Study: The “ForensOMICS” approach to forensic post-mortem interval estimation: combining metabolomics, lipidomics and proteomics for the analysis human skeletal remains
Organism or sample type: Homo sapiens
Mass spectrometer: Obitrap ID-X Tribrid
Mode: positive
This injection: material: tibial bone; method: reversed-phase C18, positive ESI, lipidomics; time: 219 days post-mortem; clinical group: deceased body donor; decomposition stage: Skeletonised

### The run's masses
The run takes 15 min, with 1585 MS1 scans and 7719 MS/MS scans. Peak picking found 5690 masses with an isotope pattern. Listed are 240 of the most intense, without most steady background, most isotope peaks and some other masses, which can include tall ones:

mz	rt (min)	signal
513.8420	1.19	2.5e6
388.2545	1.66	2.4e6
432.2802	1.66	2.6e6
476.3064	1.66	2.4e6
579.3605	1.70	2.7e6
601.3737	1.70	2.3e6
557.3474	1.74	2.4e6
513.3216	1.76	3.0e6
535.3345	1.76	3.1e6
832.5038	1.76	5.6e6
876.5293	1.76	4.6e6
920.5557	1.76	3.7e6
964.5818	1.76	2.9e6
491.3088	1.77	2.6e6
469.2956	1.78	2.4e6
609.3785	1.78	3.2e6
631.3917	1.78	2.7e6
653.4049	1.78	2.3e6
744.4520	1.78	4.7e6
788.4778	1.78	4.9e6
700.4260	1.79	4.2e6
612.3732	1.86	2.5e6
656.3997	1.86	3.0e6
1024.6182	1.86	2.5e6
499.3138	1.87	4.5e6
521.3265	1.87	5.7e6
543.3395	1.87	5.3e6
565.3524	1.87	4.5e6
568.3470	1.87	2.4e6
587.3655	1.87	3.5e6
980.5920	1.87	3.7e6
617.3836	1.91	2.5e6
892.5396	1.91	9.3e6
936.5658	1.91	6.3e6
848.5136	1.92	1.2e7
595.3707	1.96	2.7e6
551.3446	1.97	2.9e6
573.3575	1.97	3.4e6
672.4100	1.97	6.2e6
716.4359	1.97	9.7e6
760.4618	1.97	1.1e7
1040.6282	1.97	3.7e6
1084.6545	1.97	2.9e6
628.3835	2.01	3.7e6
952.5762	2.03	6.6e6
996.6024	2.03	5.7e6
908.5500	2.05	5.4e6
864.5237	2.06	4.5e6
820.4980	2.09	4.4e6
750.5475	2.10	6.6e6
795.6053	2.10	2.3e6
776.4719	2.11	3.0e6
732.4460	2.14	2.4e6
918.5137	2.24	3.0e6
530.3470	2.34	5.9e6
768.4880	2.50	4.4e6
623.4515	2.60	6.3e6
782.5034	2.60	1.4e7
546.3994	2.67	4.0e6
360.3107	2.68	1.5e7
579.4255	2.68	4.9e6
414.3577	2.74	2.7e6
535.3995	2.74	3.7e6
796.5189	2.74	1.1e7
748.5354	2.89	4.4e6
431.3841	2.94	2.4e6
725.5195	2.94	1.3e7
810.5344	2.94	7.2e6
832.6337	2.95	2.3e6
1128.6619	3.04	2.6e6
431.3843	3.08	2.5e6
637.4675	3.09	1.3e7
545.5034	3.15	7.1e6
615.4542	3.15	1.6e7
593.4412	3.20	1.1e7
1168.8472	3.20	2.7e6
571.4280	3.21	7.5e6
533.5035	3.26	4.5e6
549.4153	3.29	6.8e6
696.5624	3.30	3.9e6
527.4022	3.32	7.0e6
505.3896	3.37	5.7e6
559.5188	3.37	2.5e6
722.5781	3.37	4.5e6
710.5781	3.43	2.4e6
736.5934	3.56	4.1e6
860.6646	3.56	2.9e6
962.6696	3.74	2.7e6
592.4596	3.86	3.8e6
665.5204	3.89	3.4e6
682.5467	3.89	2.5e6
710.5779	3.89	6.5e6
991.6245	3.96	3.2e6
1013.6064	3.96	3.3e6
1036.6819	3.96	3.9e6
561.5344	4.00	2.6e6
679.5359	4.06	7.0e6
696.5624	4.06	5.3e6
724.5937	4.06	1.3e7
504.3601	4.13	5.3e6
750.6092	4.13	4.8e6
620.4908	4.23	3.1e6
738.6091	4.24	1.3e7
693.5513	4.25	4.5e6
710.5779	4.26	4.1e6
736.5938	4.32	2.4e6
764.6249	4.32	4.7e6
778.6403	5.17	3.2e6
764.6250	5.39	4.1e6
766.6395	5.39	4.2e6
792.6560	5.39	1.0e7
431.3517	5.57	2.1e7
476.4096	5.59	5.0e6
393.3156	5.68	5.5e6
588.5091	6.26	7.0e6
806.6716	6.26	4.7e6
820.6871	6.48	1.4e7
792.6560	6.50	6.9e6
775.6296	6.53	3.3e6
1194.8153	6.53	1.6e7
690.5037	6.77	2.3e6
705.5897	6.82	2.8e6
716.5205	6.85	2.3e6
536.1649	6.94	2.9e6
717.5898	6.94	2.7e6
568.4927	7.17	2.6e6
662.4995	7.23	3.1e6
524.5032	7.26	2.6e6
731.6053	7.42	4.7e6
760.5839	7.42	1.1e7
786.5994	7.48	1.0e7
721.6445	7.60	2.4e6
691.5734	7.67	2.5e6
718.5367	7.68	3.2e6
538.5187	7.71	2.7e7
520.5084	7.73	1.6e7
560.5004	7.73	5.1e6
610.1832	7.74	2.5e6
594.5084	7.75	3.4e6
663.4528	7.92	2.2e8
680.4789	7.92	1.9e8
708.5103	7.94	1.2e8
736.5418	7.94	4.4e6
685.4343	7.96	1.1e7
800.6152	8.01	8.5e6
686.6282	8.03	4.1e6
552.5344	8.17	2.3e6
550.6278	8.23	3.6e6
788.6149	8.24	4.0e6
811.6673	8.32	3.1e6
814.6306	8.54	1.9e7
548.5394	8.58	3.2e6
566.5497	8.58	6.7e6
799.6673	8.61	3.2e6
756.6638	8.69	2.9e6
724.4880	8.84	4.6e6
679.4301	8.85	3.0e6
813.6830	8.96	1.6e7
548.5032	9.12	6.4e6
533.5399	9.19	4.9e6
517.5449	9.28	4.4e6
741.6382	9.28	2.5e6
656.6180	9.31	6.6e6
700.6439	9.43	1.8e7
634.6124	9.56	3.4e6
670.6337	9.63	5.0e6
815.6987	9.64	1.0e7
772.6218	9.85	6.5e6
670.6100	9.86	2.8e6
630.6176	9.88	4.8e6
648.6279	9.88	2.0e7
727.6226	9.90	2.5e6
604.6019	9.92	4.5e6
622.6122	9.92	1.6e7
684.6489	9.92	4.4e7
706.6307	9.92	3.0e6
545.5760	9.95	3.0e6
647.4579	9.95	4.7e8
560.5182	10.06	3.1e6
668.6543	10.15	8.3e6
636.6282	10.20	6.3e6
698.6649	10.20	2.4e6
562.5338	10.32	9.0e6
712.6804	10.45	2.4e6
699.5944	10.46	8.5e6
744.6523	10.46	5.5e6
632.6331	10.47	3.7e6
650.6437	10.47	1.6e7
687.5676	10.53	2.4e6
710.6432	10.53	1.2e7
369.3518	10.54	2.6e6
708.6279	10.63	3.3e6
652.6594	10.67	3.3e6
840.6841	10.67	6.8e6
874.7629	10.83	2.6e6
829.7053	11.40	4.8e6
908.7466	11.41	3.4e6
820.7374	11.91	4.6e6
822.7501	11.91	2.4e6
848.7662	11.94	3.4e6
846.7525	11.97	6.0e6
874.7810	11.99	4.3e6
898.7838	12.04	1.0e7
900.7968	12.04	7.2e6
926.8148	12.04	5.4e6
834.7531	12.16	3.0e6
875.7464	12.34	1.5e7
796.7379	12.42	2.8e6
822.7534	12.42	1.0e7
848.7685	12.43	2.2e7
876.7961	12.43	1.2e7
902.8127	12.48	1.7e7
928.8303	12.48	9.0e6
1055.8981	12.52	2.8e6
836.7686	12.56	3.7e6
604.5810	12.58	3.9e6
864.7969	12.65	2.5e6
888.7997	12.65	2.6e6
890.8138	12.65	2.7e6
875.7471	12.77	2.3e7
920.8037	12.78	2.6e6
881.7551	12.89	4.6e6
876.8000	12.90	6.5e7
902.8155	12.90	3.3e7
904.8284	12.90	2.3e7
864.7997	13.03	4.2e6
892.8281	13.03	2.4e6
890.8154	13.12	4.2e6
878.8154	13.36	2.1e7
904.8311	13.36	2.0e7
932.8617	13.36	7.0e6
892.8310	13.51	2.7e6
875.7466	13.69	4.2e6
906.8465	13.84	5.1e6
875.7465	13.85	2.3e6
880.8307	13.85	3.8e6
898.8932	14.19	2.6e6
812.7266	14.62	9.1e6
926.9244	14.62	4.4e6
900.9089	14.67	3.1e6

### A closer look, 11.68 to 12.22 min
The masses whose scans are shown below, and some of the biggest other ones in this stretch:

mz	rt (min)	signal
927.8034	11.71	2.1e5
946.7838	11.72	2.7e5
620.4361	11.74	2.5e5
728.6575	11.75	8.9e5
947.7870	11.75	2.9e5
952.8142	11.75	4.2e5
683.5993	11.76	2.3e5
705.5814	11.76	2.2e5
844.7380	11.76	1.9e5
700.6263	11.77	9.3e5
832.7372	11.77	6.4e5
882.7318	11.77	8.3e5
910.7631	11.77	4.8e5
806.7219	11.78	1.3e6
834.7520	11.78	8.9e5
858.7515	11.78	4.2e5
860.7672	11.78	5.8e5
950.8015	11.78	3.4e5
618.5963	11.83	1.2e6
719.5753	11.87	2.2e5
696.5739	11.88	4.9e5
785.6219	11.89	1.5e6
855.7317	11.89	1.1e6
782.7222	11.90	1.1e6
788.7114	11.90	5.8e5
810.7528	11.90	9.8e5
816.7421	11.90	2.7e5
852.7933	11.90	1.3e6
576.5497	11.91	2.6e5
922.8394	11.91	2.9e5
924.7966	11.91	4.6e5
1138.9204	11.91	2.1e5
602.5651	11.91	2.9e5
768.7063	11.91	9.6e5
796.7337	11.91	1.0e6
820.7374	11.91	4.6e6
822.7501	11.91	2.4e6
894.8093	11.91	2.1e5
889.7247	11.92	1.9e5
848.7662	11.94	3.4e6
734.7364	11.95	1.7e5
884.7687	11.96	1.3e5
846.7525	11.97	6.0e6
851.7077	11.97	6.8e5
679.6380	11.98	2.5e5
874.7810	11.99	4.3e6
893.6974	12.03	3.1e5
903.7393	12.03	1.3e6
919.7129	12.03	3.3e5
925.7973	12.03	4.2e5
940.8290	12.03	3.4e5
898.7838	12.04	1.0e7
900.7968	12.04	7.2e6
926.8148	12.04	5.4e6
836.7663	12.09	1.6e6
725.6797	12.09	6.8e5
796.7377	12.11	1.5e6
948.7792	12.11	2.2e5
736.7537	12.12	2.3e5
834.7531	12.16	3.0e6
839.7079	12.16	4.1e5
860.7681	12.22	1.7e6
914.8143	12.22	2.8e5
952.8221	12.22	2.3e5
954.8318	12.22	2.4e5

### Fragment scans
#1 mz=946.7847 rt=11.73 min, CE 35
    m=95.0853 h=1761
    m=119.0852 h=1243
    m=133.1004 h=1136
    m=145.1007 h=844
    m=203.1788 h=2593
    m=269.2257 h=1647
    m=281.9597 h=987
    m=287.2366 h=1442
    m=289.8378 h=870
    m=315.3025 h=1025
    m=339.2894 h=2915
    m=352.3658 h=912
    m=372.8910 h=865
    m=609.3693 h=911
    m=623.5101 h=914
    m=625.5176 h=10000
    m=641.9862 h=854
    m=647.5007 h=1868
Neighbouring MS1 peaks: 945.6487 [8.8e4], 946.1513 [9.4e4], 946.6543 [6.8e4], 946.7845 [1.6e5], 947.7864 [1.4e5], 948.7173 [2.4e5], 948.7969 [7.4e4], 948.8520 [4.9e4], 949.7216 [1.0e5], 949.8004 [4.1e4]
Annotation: Tentative composition C61H104NO6+.
Peak assignments: m/z 647.5007 C43H67O4+; m/z 625.5176 C41H69O4+; m/z 339.2894 C21H39O3+; m/z 287.2366 C20H31O+; m/z 269.2257 C20H29+; m/z 203.1788 C15H23+; m/z 145.1007 C11H13+; m/z 119.0852 C9H11+; m/z 95.0853 C7H11+

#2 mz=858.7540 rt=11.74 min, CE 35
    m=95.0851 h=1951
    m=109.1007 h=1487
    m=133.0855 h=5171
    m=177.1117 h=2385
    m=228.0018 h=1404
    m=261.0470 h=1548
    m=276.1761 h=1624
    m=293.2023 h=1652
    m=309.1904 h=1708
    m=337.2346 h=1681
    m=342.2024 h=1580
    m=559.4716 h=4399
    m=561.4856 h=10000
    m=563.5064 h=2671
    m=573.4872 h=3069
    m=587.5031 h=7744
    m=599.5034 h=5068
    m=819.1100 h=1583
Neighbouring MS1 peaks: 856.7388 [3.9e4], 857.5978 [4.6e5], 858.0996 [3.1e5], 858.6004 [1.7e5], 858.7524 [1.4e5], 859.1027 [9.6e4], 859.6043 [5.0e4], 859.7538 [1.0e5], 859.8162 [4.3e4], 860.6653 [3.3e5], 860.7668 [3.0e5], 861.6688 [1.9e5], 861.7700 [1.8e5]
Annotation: Likely formula C54H96O6 ([M+NH4]+, ion C54H100NO6+). Confidence 0.99. Likely class: Glycerolipids.
Peak assignments: m/z 599.5034 C39H67O4+; m/z 587.5031 C38H67O4+; m/z 573.4872 C37H65O4+; m/z 561.4856 C36H65O4+; m/z 559.4716 C36H63O4+; m/z 342.2024 C18H30O6+•; m/z 109.1007 C8H13+; m/z 95.0851 C7H11+

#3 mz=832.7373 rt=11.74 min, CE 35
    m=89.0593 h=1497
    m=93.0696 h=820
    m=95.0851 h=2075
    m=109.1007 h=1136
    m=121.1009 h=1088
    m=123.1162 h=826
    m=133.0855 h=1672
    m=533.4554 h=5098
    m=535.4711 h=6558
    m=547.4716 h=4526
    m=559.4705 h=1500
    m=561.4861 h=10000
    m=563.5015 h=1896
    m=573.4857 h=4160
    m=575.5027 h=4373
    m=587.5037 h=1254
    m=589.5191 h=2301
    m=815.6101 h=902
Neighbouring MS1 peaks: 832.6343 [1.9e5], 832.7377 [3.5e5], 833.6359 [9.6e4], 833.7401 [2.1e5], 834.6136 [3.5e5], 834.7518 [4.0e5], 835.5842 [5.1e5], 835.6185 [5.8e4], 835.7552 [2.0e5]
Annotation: Lipid: TG 49:3 (C52H94O6, [M+NH4]+). Sum composition; the individual chains are not resolved.
Peak assignments: m/z 589.5191 C38H69O4+; m/z 587.5037 C38H67O4+; m/z 575.5027 C37H67O4+; m/z 573.4857 C37H65O4+; m/z 563.5015 C36H67O4+; m/z 561.4861 C36H65O4+; m/z 559.4705 C36H63O4+; m/z 547.4716 C35H63O4+; m/z 535.4711 C34H63O4+; m/z 533.4554 C34H61O4+; m/z 123.1162 C9H15+; m/z 121.1009 C9H13+; m/z 109.1007 C8H13+; m/z 95.0851 C7H11+; m/z 93.0696 C7H9+

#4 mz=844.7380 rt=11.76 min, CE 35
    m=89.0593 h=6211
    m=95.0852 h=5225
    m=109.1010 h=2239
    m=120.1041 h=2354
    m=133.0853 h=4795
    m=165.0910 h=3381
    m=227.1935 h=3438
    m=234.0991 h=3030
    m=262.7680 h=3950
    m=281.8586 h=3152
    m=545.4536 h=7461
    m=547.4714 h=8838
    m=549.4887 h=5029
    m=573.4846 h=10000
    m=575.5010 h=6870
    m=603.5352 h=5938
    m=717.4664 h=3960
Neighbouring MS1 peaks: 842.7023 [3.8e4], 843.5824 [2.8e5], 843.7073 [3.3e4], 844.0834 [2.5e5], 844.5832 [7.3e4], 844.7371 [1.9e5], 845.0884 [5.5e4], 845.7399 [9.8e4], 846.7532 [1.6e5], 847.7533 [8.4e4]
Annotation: Likely formula C53H94O6 ([M+NH4]+, ion C53H98NO6+). Confidence 1.00.
Peak assignments: m/z 575.5010 C37H67O4+; m/z 573.4846 C37H65O4+; m/z 547.4714 C35H63O4+; m/z 545.4536 C35H61O4+; m/z 165.0910 C10H13O2+; m/z 109.1010 C8H13+; m/z 95.0852 C7H11+

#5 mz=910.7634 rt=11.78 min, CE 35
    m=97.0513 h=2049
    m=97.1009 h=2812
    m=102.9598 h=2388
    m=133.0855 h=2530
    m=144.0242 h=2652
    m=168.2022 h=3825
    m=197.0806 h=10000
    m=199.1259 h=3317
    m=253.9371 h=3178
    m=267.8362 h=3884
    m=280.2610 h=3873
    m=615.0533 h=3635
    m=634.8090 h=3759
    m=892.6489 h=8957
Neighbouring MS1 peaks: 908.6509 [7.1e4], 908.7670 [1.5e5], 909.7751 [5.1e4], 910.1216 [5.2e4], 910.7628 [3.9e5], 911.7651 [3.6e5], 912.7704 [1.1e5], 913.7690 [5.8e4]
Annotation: Small ions: 97.1009 C7H13+.

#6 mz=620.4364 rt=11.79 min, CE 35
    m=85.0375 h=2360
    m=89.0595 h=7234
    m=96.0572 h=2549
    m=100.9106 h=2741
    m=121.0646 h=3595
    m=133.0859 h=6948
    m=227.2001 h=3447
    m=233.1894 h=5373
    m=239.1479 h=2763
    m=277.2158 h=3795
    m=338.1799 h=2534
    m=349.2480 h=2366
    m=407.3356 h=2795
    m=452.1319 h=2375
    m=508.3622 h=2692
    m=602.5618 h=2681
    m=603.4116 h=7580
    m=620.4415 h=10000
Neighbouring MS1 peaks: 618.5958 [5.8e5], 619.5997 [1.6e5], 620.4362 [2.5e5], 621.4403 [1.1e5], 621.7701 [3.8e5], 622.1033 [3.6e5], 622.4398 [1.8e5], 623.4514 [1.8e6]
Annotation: Composition C32H62NO10+; not identified further. Confidence 0.97.
Peak assignments: m/z 620.4415 C32H62NO10+ (precursor); m/z 508.3622 C29H50NO6+; m/z 407.3356 C22H47O6+; m/z 338.1799 C14H28NO8+; m/z 277.2158 C18H29O2+; m/z 239.1479 C10H23O6+; m/z 233.1894 C16H25O+; m/z 227.2001 C14H27O2+; m/z 121.0646 C8H9O+; m/z 89.0595 C4H9O2+

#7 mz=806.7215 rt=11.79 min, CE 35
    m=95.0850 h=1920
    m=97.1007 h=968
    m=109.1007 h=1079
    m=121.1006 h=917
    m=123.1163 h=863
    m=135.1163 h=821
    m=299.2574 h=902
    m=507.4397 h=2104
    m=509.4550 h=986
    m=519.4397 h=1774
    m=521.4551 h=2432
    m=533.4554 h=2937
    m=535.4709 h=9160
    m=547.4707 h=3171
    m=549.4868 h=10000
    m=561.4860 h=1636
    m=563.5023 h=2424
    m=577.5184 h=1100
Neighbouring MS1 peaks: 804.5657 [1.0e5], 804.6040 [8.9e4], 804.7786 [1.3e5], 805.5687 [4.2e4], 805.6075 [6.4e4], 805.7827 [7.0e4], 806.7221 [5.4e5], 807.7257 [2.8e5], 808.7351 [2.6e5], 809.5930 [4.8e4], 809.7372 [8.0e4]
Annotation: triacylglycerol; TG 47:2; C50H92O6; [M+NH4]+.
Peak assignments: m/z 577.5184 C37H69O4+; m/z 563.5023 C36H67O4+; m/z 561.4860 C36H65O4+; m/z 549.4868 C35H65O4+; m/z 547.4707 C35H63O4+; m/z 535.4709 C34H63O4+; m/z 533.4554 C34H61O4+; m/z 521.4551 C33H61O4+; m/z 519.4397 C33H59O4+; m/z 509.4550 C32H61O4+; m/z 507.4397 C32H59O4+; m/z 299.2574 C18H35O3+; m/z 135.1163 C10H15+; m/z 123.1163 C9H15+; m/z 121.1006 C9H13+; m/z 109.1007 C8H13+; m/z 97.1007 C7H13+; m/z 95.0850 C7H11+

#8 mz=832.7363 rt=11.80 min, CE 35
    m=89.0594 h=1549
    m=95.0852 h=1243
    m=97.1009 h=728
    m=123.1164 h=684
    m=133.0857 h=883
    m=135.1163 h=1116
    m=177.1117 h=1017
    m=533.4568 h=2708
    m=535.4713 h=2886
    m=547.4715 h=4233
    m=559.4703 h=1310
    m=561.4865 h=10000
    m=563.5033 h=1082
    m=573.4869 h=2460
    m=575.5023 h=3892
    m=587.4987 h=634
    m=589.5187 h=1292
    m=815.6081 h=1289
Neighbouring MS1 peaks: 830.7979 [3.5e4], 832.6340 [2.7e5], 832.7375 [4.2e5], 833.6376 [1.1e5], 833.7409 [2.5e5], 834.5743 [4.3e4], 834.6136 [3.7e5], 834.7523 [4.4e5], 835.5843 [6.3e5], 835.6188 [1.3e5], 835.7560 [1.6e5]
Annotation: triacylglycerol; TG 49:3; C52H94O6; [M+NH4]+.
Peak assignments: m/z 589.5187 C38H69O4+; m/z 575.5023 C37H67O4+; m/z 573.4869 C37H65O4+; m/z 563.5033 C36H67O4+; m/z 561.4865 C36H65O4+; m/z 559.4703 C36H63O4+; m/z 547.4715 C35H63O4+; m/z 535.4713 C34H63O4+; m/z 135.1163 C10H15+; m/z 123.1164 C9H15+; m/z 97.1009 C7H13+; m/z 95.0852 C7H11+

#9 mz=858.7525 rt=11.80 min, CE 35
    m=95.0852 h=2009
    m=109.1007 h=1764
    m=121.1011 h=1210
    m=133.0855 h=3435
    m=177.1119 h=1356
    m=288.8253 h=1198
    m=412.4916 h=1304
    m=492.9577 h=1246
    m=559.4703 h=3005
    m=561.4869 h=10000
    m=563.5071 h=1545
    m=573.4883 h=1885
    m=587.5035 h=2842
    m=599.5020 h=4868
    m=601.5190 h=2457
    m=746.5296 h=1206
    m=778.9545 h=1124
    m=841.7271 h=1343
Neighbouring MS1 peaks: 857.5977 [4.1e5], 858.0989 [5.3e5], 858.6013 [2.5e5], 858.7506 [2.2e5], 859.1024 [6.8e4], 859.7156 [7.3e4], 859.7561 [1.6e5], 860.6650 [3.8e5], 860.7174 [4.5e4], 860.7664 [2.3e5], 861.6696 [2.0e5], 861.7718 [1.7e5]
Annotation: Likely formula C54H96O6 ([M+NH4]+, ion C54H100NO6+). Confidence 0.97. Likely class: Glycerolipids.
Peak assignments: m/z 841.7271 C54H97O6+ loss of NH3; m/z 601.5190 C39H69O4+; m/z 599.5020 C39H67O4+; m/z 587.5035 C38H67O4+; m/z 561.4869 C36H65O4+; m/z 559.4703 C36H63O4+; m/z 121.1011 C9H13+; m/z 109.1007 C8H13+; m/z 95.0852 C7H11+

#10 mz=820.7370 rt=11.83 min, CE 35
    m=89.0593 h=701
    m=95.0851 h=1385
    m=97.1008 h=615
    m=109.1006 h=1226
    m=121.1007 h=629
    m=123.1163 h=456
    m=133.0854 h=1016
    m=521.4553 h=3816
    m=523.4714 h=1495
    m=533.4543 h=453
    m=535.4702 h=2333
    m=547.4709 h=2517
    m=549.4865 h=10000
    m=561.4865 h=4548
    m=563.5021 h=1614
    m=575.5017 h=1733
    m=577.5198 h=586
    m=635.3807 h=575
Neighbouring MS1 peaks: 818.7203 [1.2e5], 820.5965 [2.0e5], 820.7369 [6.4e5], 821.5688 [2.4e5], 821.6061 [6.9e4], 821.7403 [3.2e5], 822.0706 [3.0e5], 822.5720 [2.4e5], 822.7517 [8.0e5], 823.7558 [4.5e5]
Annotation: [M+NH4]+ of TG 48:2, C51H94O6 (rule-based lipid annotation).
Peak assignments: m/z 575.5017 C37H67O4+; m/z 563.5021 C36H67O4+; m/z 561.4865 C36H65O4+; m/z 549.4865 C35H65O4+; m/z 547.4709 C35H63O4+; m/z 535.4702 C34H63O4+; m/z 533.4543 C34H61O4+; m/z 523.4714 C33H63O4+; m/z 521.4553 C33H61O4+; m/z 123.1163 C9H15+; m/z 121.1007 C9H13+; m/z 109.1006 C8H13+; m/z 97.1008 C7H13+; m/z 95.0851 C7H11+

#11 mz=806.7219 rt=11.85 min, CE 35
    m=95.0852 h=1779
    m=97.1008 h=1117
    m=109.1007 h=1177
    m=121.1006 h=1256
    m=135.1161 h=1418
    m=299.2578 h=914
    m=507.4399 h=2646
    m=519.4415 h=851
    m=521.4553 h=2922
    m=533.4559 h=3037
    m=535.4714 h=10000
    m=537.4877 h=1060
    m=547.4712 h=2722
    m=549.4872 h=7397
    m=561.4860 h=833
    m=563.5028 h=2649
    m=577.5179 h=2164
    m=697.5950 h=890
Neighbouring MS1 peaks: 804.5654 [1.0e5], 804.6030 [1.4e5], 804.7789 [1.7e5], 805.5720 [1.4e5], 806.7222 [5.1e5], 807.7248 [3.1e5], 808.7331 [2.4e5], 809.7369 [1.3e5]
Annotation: Lipid: TG 47:2 (C50H92O6, [M+NH4]+). Only the total of carbons and double bonds is known.
Peak assignments: m/z 577.5179 C37H69O4+; m/z 563.5028 C36H67O4+; m/z 561.4860 C36H65O4+; m/z 549.4872 C35H65O4+; m/z 547.4712 C35H63O4+; m/z 537.4877 C34H65O4+; m/z 535.4714 C34H63O4+; m/z 533.4559 C34H61O4+; m/z 521.4553 C33H61O4+; m/z 507.4399 C32H59O4+; m/z 299.2578 C18H35O3+; m/z 135.1161 C10H15+; m/z 121.1006 C9H13+; m/z 109.1007 C8H13+; m/z 97.1008 C7H13+; m/z 95.0852 C7H11+

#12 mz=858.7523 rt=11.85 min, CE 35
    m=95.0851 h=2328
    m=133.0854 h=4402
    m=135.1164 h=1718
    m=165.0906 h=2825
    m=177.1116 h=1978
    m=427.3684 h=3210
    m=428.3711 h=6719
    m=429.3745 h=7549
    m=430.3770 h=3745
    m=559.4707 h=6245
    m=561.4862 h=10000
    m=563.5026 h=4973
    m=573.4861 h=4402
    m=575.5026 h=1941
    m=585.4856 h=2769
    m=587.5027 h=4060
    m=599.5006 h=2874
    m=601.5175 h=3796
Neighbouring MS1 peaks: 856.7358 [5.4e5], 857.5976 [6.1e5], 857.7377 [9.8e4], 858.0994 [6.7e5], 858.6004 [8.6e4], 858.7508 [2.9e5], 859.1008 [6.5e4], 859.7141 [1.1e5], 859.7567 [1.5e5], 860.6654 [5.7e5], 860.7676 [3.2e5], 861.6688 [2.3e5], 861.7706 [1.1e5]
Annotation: Composition C54H100NO6+; not identified further. Confidence 0.94. Likely class: Glycerolipids.
Peak assignments: m/z 601.5175 C39H69O4+; m/z 599.5006 C39H67O4+; m/z 587.5027 C38H67O4+; m/z 585.4856 C38H65O4+; m/z 575.5026 C37H67O4+; m/z 573.4861 C37H65O4+; m/z 563.5026 C36H67O4+; m/z 561.4862 C36H65O4+; m/z 559.4707 C36H63O4+; m/z 428.3711 C25H50NO4+; m/z 165.0906 C10H13O2+; m/z 135.1164 C10H15+; m/z 95.0851 C7H11+

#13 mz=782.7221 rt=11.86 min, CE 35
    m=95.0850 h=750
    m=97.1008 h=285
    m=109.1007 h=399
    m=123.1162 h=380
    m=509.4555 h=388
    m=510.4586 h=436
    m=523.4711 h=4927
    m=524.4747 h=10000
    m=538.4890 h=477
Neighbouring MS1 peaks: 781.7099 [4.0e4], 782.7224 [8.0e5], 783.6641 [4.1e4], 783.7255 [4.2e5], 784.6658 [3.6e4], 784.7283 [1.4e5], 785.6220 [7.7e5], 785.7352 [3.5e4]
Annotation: Level 3: TG 45:0 | C48H92O6 | [M+NH4]+. Sum composition; the individual chains are not resolved.
Peak assignments: m/z 523.4711 C33H63O4+; m/z 95.0850 C7H11+

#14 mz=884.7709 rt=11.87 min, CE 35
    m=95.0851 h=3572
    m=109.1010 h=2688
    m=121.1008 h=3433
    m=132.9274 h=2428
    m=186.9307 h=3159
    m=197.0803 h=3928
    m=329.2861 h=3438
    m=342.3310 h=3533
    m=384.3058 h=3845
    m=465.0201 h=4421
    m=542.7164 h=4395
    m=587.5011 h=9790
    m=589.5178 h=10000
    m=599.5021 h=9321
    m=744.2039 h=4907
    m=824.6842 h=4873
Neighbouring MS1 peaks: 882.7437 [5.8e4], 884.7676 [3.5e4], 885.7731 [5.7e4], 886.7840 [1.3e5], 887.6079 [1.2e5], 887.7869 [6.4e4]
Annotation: Small ions: 121.1008 C9H13+, 109.1010 C8H13+, 95.0851 C7H11+.

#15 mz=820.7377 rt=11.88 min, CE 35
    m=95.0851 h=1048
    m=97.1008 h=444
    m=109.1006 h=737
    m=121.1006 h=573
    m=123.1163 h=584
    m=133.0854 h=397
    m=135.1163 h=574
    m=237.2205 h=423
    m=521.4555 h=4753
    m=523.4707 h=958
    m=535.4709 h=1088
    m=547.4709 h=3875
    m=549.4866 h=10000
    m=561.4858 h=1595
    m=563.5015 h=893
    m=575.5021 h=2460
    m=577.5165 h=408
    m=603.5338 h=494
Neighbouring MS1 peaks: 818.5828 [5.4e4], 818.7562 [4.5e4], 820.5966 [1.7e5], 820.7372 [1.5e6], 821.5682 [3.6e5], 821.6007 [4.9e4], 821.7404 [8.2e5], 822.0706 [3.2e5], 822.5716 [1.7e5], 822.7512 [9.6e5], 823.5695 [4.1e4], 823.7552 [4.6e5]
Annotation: Level 3: TG 48:2 | C51H94O6 | [M+NH4]+.
Peak assignments: m/z 603.5338 C39H71O4+; m/z 577.5165 C37H69O4+; m/z 575.5021 C37H67O4+; m/z 563.5015 C36H67O4+; m/z 561.4858 C36H65O4+; m/z 549.4866 C35H65O4+; m/z 547.4709 C35H63O4+; m/z 535.4709 C34H63O4+; m/z 523.4707 C33H63O4+; m/z 521.4555 C33H61O4+; m/z 237.2205 C16H29O+; m/z 135.1163 C10H15+; m/z 123.1163 C9H15+; m/z 121.1006 C9H13+; m/z 109.1006 C8H13+; m/z 97.1008 C7H13+; m/z 95.0851 C7H11+

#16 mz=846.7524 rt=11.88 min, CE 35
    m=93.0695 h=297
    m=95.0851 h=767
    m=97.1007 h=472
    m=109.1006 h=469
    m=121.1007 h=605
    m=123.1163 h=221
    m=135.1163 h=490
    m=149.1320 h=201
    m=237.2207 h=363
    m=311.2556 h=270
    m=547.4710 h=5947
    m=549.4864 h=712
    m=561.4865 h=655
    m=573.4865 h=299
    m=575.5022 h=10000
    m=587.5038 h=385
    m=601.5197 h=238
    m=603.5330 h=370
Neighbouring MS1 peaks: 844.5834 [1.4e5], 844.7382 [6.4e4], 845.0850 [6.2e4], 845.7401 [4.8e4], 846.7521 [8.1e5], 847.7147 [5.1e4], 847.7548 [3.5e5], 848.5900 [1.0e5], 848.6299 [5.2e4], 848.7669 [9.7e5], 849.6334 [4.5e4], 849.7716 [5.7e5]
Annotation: Likely formula C53H96O6 ([M+NH4]+, ion C53H100NO6+). Confidence 0.95.
Peak assignments: m/z 575.5022 C37H67O4+; m/z 561.4865 C36H65O4+; m/z 549.4864 C35H65O4+; m/z 547.4710 C35H63O4+; m/z 135.1163 C10H15+; m/z 121.1007 C9H13+; m/z 109.1006 C8H13+; m/z 97.1007 C7H13+; m/z 95.0851 C7H11+

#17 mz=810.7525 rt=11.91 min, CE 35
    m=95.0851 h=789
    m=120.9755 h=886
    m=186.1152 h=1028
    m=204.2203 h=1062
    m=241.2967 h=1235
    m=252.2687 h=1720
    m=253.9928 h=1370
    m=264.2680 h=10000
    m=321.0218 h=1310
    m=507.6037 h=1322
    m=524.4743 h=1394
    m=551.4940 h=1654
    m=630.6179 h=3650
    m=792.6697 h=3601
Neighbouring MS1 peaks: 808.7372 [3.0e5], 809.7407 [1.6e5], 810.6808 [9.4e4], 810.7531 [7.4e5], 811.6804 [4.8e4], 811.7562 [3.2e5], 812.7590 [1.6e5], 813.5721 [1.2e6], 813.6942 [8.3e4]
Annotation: Tentative composition C50H100NO6+.

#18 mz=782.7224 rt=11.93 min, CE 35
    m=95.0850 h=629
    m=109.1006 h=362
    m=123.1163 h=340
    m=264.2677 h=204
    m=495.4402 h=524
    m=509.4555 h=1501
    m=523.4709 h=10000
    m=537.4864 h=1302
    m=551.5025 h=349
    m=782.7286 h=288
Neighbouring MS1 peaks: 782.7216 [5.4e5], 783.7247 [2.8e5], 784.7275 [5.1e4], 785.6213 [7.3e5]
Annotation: [M+NH4]+ of TG 45:0, C48H92O6 (rule-based lipid annotation).
Peak assignments: m/z 782.7286 C48H96NO6+ (precursor); m/z 537.4864 C34H65O4+; m/z 523.4709 C33H63O4+; m/z 509.4555 C32H61O4+; m/z 495.4402 C31H59O4+; m/z 95.0850 C7H11+

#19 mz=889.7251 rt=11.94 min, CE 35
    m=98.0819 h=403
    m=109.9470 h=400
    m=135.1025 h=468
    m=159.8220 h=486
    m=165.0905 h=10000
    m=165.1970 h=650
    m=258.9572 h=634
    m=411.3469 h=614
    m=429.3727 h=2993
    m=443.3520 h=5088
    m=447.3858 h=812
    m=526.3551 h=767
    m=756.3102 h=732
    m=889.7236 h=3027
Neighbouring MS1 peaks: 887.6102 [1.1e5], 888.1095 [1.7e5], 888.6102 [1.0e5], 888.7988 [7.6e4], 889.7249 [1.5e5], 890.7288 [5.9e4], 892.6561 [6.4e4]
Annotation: Tentative composition C56H98NaO6+.
Peak assignments: m/z 889.7236 C56H98NaO6+ (precursor); m/z 443.3520 C29H47O3+; m/z 429.3727 C29H49O2+; m/z 411.3469 C25H47O4+; m/z 165.0905 C10H13O2+

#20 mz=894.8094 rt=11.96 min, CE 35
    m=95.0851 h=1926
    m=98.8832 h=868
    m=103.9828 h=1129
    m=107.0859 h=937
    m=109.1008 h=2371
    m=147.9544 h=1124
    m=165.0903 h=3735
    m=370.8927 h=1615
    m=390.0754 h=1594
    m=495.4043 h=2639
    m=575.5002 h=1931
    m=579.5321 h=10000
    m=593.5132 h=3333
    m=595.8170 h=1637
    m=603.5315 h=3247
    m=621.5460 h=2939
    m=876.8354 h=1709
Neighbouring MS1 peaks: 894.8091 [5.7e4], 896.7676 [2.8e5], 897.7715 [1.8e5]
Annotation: Tentative composition C55H108NO7+.
Peak assignments: m/z 593.5132 C37H69O5+; m/z 579.5321 C37H71O4+; m/z 495.4043 C30H55O5+; m/z 165.0903 C10H13O2+; m/z 109.1008 C8H13+; m/z 107.0859 C8H11+; m/z 95.0851 C7H11+

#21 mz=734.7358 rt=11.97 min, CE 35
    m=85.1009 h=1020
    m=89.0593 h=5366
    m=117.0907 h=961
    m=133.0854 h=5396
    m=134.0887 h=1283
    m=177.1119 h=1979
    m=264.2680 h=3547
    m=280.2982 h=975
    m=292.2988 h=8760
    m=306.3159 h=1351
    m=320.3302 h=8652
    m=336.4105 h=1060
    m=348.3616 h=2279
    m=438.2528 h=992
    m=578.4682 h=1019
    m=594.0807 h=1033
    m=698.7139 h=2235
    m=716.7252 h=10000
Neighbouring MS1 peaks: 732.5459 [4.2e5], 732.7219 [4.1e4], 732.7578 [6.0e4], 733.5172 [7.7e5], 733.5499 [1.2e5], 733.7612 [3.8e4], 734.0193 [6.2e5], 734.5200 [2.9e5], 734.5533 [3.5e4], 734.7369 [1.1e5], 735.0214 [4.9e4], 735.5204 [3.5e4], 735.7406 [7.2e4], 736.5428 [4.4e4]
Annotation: Mass differences fit H2O to 716.7252. Small ions: 117.0907 C6H13O2+, 89.0593 C4H9O2+, 85.1009 C6H13+. The spectrum may be mixed.

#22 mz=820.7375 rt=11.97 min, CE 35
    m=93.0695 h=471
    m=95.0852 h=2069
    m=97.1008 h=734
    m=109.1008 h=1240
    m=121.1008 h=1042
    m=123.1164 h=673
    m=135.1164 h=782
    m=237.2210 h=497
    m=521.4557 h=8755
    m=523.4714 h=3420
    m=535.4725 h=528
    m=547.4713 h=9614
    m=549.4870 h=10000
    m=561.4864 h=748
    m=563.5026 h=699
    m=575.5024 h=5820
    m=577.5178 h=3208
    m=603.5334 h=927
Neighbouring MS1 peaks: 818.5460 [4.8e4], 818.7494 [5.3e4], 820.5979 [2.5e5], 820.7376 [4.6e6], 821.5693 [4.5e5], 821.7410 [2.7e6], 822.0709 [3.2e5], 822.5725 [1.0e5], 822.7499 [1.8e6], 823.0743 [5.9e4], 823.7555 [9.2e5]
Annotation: triacylglycerol; TG 48:2; C51H94O6; [M+NH4]+. Sum composition; the individual chains are not resolved.
Peak assignments: m/z 603.5334 C39H71O4+; m/z 577.5178 C37H69O4+; m/z 575.5024 C37H67O4+; m/z 563.5026 C36H67O4+; m/z 561.4864 C36H65O4+; m/z 549.4870 C35H65O4+; m/z 547.4713 C35H63O4+; m/z 523.4714 C33H63O4+; m/z 521.4557 C33H61O4+; m/z 237.2210 C16H29O+; m/z 135.1164 C10H15+; m/z 123.1164 C9H15+; m/z 121.1008 C9H13+; m/z 109.1008 C8H13+; m/z 97.1008 C7H13+; m/z 95.0852 C7H11+; m/z 93.0695 C7H9+

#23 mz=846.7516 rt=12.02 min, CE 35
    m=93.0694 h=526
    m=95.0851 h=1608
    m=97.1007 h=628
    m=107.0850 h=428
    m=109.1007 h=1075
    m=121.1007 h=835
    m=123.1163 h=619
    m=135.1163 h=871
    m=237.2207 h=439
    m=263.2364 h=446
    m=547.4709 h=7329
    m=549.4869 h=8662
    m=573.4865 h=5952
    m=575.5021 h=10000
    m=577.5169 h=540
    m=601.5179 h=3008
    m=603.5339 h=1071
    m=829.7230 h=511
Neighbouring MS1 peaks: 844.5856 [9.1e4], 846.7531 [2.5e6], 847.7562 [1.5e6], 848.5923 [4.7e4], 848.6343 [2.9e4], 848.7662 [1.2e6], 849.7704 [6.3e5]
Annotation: [M+NH4]+ of TG 50:3, C53H96O6 (rule-based lipid annotation). Only the total of carbons and double bonds is known.
Peak assignments: m/z 829.7230 C53H97O6+ loss of NH3; m/z 603.5339 C39H71O4+; m/z 601.5179 C39H69O4+; m/z 577.5169 C37H69O4+; m/z 575.5021 C37H67O4+; m/z 573.4865 C37H65O4+; m/z 549.4869 C35H65O4+; m/z 547.4709 C35H63O4+; m/z 263.2364 C18H31O+; m/z 237.2207 C16H29O+; m/z 135.1163 C10H15+; m/z 123.1163 C9H15+; m/z 121.1007 C9H13+; m/z 109.1007 C8H13+; m/z 107.0850 C8H11+; m/z 97.1007 C7H13+; m/z 95.0851 C7H11+; m/z 93.0694 C7H9+

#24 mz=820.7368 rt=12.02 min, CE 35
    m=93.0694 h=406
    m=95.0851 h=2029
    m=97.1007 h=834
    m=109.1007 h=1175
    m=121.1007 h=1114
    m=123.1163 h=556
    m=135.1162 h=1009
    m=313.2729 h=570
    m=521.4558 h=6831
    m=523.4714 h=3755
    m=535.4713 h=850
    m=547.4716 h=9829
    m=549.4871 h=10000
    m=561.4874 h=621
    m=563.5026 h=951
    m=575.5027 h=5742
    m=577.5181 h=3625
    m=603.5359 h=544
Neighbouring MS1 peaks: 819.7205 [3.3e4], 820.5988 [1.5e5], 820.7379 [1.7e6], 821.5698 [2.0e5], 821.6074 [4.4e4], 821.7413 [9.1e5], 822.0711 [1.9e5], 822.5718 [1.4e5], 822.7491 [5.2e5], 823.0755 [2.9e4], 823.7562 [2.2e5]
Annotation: Lipid: TG 48:2 (C51H94O6, [M+NH4]+).
Peak assignments: m/z 577.5181 C37H69O4+; m/z 575.5027 C37H67O4+; m/z 563.5026 C36H67O4+; m/z 561.4874 C36H65O4+; m/z 549.4871 C35H65O4+; m/z 547.4716 C35H63O4+; m/z 535.4713 C34H63O4+; m/z 523.4714 C33H63O4+; m/z 521.4558 C33H61O4+; m/z 313.2729 C19H37O3+; m/z 135.1162 C10H15+; m/z 123.1163 C9H15+; m/z 121.1007 C9H13+; m/z 109.1007 C8H13+; m/z 97.1007 C7H13+; m/z 95.0851 C7H11+; m/z 93.0694 C7H9+

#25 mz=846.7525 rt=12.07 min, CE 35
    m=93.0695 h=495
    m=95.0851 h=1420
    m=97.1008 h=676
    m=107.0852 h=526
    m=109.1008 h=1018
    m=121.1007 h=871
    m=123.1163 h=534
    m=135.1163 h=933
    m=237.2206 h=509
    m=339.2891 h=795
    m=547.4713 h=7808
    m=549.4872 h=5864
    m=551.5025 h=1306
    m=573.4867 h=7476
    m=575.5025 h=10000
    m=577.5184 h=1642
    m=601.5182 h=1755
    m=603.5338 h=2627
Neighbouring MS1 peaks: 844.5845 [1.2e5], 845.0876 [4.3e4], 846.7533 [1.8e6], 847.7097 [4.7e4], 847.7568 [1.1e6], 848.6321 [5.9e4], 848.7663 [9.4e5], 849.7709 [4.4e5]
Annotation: triacylglycerol; TG 50:3; C53H96O6; [M+NH4]+.
Peak assignments: m/z 603.5338 C39H71O4+; m/z 601.5182 C39H69O4+; m/z 577.5184 C37H69O4+; m/z 575.5025 C37H67O4+; m/z 573.4867 C37H65O4+; m/z 551.5025 C35H67O4+; m/z 549.4872 C35H65O4+; m/z 547.4713 C35H63O4+; m/z 339.2891 C21H39O3+; m/z 237.2206 C16H29O+; m/z 135.1163 C10H15+; m/z 123.1163 C9H15+; m/z 121.1007 C9H13+; m/z 109.1008 C8H13+; m/z 107.0852 C8H11+; m/z 97.1008 C7H13+; m/z 95.0851 C7H11+; m/z 93.0695 C7H9+

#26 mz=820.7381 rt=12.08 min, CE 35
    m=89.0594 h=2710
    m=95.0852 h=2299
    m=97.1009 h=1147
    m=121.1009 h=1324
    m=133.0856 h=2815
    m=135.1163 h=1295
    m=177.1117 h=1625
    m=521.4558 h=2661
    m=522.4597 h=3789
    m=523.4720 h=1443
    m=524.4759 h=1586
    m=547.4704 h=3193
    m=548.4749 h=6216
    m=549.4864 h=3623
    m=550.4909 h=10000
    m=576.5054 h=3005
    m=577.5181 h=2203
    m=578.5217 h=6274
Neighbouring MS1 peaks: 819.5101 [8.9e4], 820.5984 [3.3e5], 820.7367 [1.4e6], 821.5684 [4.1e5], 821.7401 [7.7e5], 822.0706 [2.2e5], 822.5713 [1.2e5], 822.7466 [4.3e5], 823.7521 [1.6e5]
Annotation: triacylglycerol; TG 48:2; C51H94O6; [M+NH4]+. Only the total of carbons and double bonds is known.
Peak assignments: m/z 577.5181 C37H69O4+; m/z 549.4864 C35H65O4+; m/z 547.4704 C35H63O4+; m/z 523.4720 C33H63O4+; m/z 521.4558 C33H61O4+; m/z 135.1163 C10H15+; m/z 121.1009 C9H13+; m/z 97.1009 C7H13+; m/z 95.0852 C7H11+

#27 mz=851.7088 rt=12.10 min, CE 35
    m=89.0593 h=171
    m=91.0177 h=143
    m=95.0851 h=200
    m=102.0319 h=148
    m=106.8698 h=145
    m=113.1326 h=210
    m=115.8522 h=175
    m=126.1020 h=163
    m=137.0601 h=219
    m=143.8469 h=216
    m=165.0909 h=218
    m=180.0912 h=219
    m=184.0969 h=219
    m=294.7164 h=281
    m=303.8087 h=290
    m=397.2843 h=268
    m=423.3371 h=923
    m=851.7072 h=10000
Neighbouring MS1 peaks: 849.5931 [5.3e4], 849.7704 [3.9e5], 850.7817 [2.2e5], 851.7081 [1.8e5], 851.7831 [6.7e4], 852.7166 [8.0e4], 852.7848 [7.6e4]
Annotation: Comes out with scan 23, and together they fit one molecule, C53H96O6, as [M+NH4]+ there and [M+Na]+ here. From this scan alone: Tentative composition C55H95O6+. A better scan would help confirm this.

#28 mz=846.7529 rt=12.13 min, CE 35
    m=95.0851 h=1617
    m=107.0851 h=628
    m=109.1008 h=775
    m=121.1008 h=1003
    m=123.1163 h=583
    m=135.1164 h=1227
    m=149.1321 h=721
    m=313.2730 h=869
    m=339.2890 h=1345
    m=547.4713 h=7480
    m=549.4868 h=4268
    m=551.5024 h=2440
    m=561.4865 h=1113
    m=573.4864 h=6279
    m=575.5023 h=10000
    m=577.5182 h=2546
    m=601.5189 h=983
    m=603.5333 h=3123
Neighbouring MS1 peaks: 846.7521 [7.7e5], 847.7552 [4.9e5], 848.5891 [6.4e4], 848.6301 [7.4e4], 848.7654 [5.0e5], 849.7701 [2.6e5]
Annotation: Likely formula C53H96O6 ([M+NH4]+, ion C53H100NO6+). Confidence 0.95.
Peak assignments: m/z 603.5333 C39H71O4+; m/z 601.5189 C39H69O4+; m/z 577.5182 C37H69O4+; m/z 575.5023 C37H67O4+; m/z 573.4864 C37H65O4+; m/z 561.4865 C36H65O4+; m/z 551.5024 C35H67O4+; m/z 549.4868 C35H65O4+; m/z 547.4713 C35H63O4+; m/z 339.2890 C21H39O3+; m/z 313.2730 C19H37O3+; m/z 149.1321 C11H17+; m/z 135.1164 C10H15+; m/z 123.1163 C9H15+; m/z 121.1008 C9H13+; m/z 109.1008 C8H13+; m/z 107.0851 C8H11+; m/z 95.0851 C7H11+

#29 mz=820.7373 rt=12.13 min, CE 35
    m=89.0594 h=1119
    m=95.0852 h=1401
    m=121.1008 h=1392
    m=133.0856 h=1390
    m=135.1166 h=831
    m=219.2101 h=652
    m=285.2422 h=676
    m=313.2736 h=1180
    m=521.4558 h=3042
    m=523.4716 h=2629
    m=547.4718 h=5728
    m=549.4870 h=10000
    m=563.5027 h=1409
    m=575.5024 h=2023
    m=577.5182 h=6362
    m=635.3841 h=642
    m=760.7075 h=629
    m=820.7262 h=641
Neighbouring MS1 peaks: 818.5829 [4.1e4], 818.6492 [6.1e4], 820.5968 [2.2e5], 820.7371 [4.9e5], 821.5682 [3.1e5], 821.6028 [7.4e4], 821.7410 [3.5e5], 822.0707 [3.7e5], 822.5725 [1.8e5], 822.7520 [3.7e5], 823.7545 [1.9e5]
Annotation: Lipid: TG 48:2 (C51H94O6, [M+NH4]+).
Peak assignments: m/z 577.5182 C37H69O4+; m/z 575.5024 C37H67O4+; m/z 563.5027 C36H67O4+; m/z 549.4870 C35H65O4+; m/z 547.4718 C35H63O4+; m/z 523.4716 C33H63O4+; m/z 521.4558 C33H61O4+; m/z 313.2736 C19H37O3+; m/z 285.2422 C17H33O3+; m/z 219.2101 C16H27+; m/z 135.1166 C10H15+; m/z 121.1008 C9H13+; m/z 95.0852 C7H11+

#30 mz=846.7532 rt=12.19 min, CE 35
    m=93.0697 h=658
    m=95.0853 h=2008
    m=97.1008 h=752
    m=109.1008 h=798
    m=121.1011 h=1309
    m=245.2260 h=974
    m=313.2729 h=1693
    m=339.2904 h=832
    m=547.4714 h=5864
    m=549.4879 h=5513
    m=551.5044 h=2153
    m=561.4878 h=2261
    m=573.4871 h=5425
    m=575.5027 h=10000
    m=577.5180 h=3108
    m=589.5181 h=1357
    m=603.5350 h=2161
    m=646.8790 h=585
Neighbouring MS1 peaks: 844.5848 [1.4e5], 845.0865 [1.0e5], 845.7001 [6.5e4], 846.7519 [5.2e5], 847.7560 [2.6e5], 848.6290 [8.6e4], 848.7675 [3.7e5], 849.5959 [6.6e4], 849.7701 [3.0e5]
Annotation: Likely formula C53H96O6 ([M+NH4]+, ion C53H100NO6+). Confidence 0.93.
Peak assignments: m/z 603.5350 C39H71O4+; m/z 589.5181 C38H69O4+; m/z 577.5180 C37H69O4+; m/z 575.5027 C37H67O4+; m/z 573.4871 C37H65O4+; m/z 561.4878 C36H65O4+; m/z 549.4879 C35H65O4+; m/z 547.4714 C35H63O4+; m/z 313.2729 C19H37O3+; m/z 245.2260 C18H29+; m/z 121.1011 C9H13+; m/z 109.1008 C8H13+; m/z 97.1008 C7H13+; m/z 95.0853 C7H11+; m/z 93.0697 C7H9+

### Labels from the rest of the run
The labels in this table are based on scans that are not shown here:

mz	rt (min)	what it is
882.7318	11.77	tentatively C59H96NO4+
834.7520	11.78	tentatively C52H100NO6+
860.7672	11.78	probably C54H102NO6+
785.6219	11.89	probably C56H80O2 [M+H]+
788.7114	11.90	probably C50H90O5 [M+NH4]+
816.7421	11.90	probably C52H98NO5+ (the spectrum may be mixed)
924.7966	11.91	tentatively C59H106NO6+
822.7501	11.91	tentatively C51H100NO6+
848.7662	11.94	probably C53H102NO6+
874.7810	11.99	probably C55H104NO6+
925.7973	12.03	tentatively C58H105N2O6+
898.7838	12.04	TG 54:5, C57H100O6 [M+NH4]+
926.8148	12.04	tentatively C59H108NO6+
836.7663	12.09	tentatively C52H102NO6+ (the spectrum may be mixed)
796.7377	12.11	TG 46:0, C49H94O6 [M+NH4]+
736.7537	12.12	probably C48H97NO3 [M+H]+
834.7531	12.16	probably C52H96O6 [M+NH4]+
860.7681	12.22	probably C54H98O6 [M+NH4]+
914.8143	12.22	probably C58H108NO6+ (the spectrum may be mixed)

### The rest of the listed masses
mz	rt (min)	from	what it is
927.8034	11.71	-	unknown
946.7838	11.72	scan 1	tentatively C61H104NO6+
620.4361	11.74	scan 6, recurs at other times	C32H62NO10+ (perhaps background, or a peak's tail)
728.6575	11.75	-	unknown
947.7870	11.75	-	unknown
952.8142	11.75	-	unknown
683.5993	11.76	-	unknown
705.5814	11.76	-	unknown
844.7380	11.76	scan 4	probably C53H94O6 [M+NH4]+
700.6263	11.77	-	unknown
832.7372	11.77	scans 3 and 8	TG 49:3, C52H94O6 [M+NH4]+
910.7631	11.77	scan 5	unknown
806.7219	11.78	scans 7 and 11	TG 47:2, C50H92O6 [M+NH4]+
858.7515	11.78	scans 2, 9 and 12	probably C54H96O6 [M+NH4]+
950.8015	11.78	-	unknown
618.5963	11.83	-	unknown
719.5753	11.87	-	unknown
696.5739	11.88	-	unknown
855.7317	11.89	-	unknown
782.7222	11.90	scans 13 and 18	TG 45:0, C48H92O6 [M+NH4]+
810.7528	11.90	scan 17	tentatively C50H100NO6+
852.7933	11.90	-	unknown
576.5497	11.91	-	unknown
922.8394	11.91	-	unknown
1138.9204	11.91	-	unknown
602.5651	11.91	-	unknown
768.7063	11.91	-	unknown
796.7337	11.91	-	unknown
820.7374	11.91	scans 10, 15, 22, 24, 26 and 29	TG 48:2, C51H94O6 [M+NH4]+
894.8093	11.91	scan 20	tentatively C55H108NO7+
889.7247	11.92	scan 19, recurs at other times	tentatively C56H98NaO6+ (perhaps background, or a peak's tail)
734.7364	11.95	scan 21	unknown
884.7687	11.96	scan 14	unknown
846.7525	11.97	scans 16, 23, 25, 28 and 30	TG 50:3, C53H96O6 [M+NH4]+
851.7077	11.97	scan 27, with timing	tentatively C55H95O6+, though it may just be [M+Na]+ of the molecule that gives 846.7525 (TG 50:3)
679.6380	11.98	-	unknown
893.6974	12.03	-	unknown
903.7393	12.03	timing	probably [M+Na]+ of the molecule that gives 898.7838 (TG 54:5)
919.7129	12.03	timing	probably [M+K]+ of the molecule that gives 898.7838 (TG 54:5)
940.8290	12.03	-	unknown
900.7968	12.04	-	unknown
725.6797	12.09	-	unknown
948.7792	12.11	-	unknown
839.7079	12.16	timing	probably [M+Na]+ of the molecule that gives 834.7531 (C52H96O6)
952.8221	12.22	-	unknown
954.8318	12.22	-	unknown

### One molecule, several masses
- At 12.04 min, 3 masses probably come from one molecule, TG 54:5 (C57H100O6): 898.7838 [M+NH4]+, 903.7393 [M+Na]+ and 919.7129 [M+K]+.
- At 12.16 min, 2 masses probably come from one molecule, C52H96O6: 834.7531 [M+NH4]+ and 839.7079 [M+Na]+.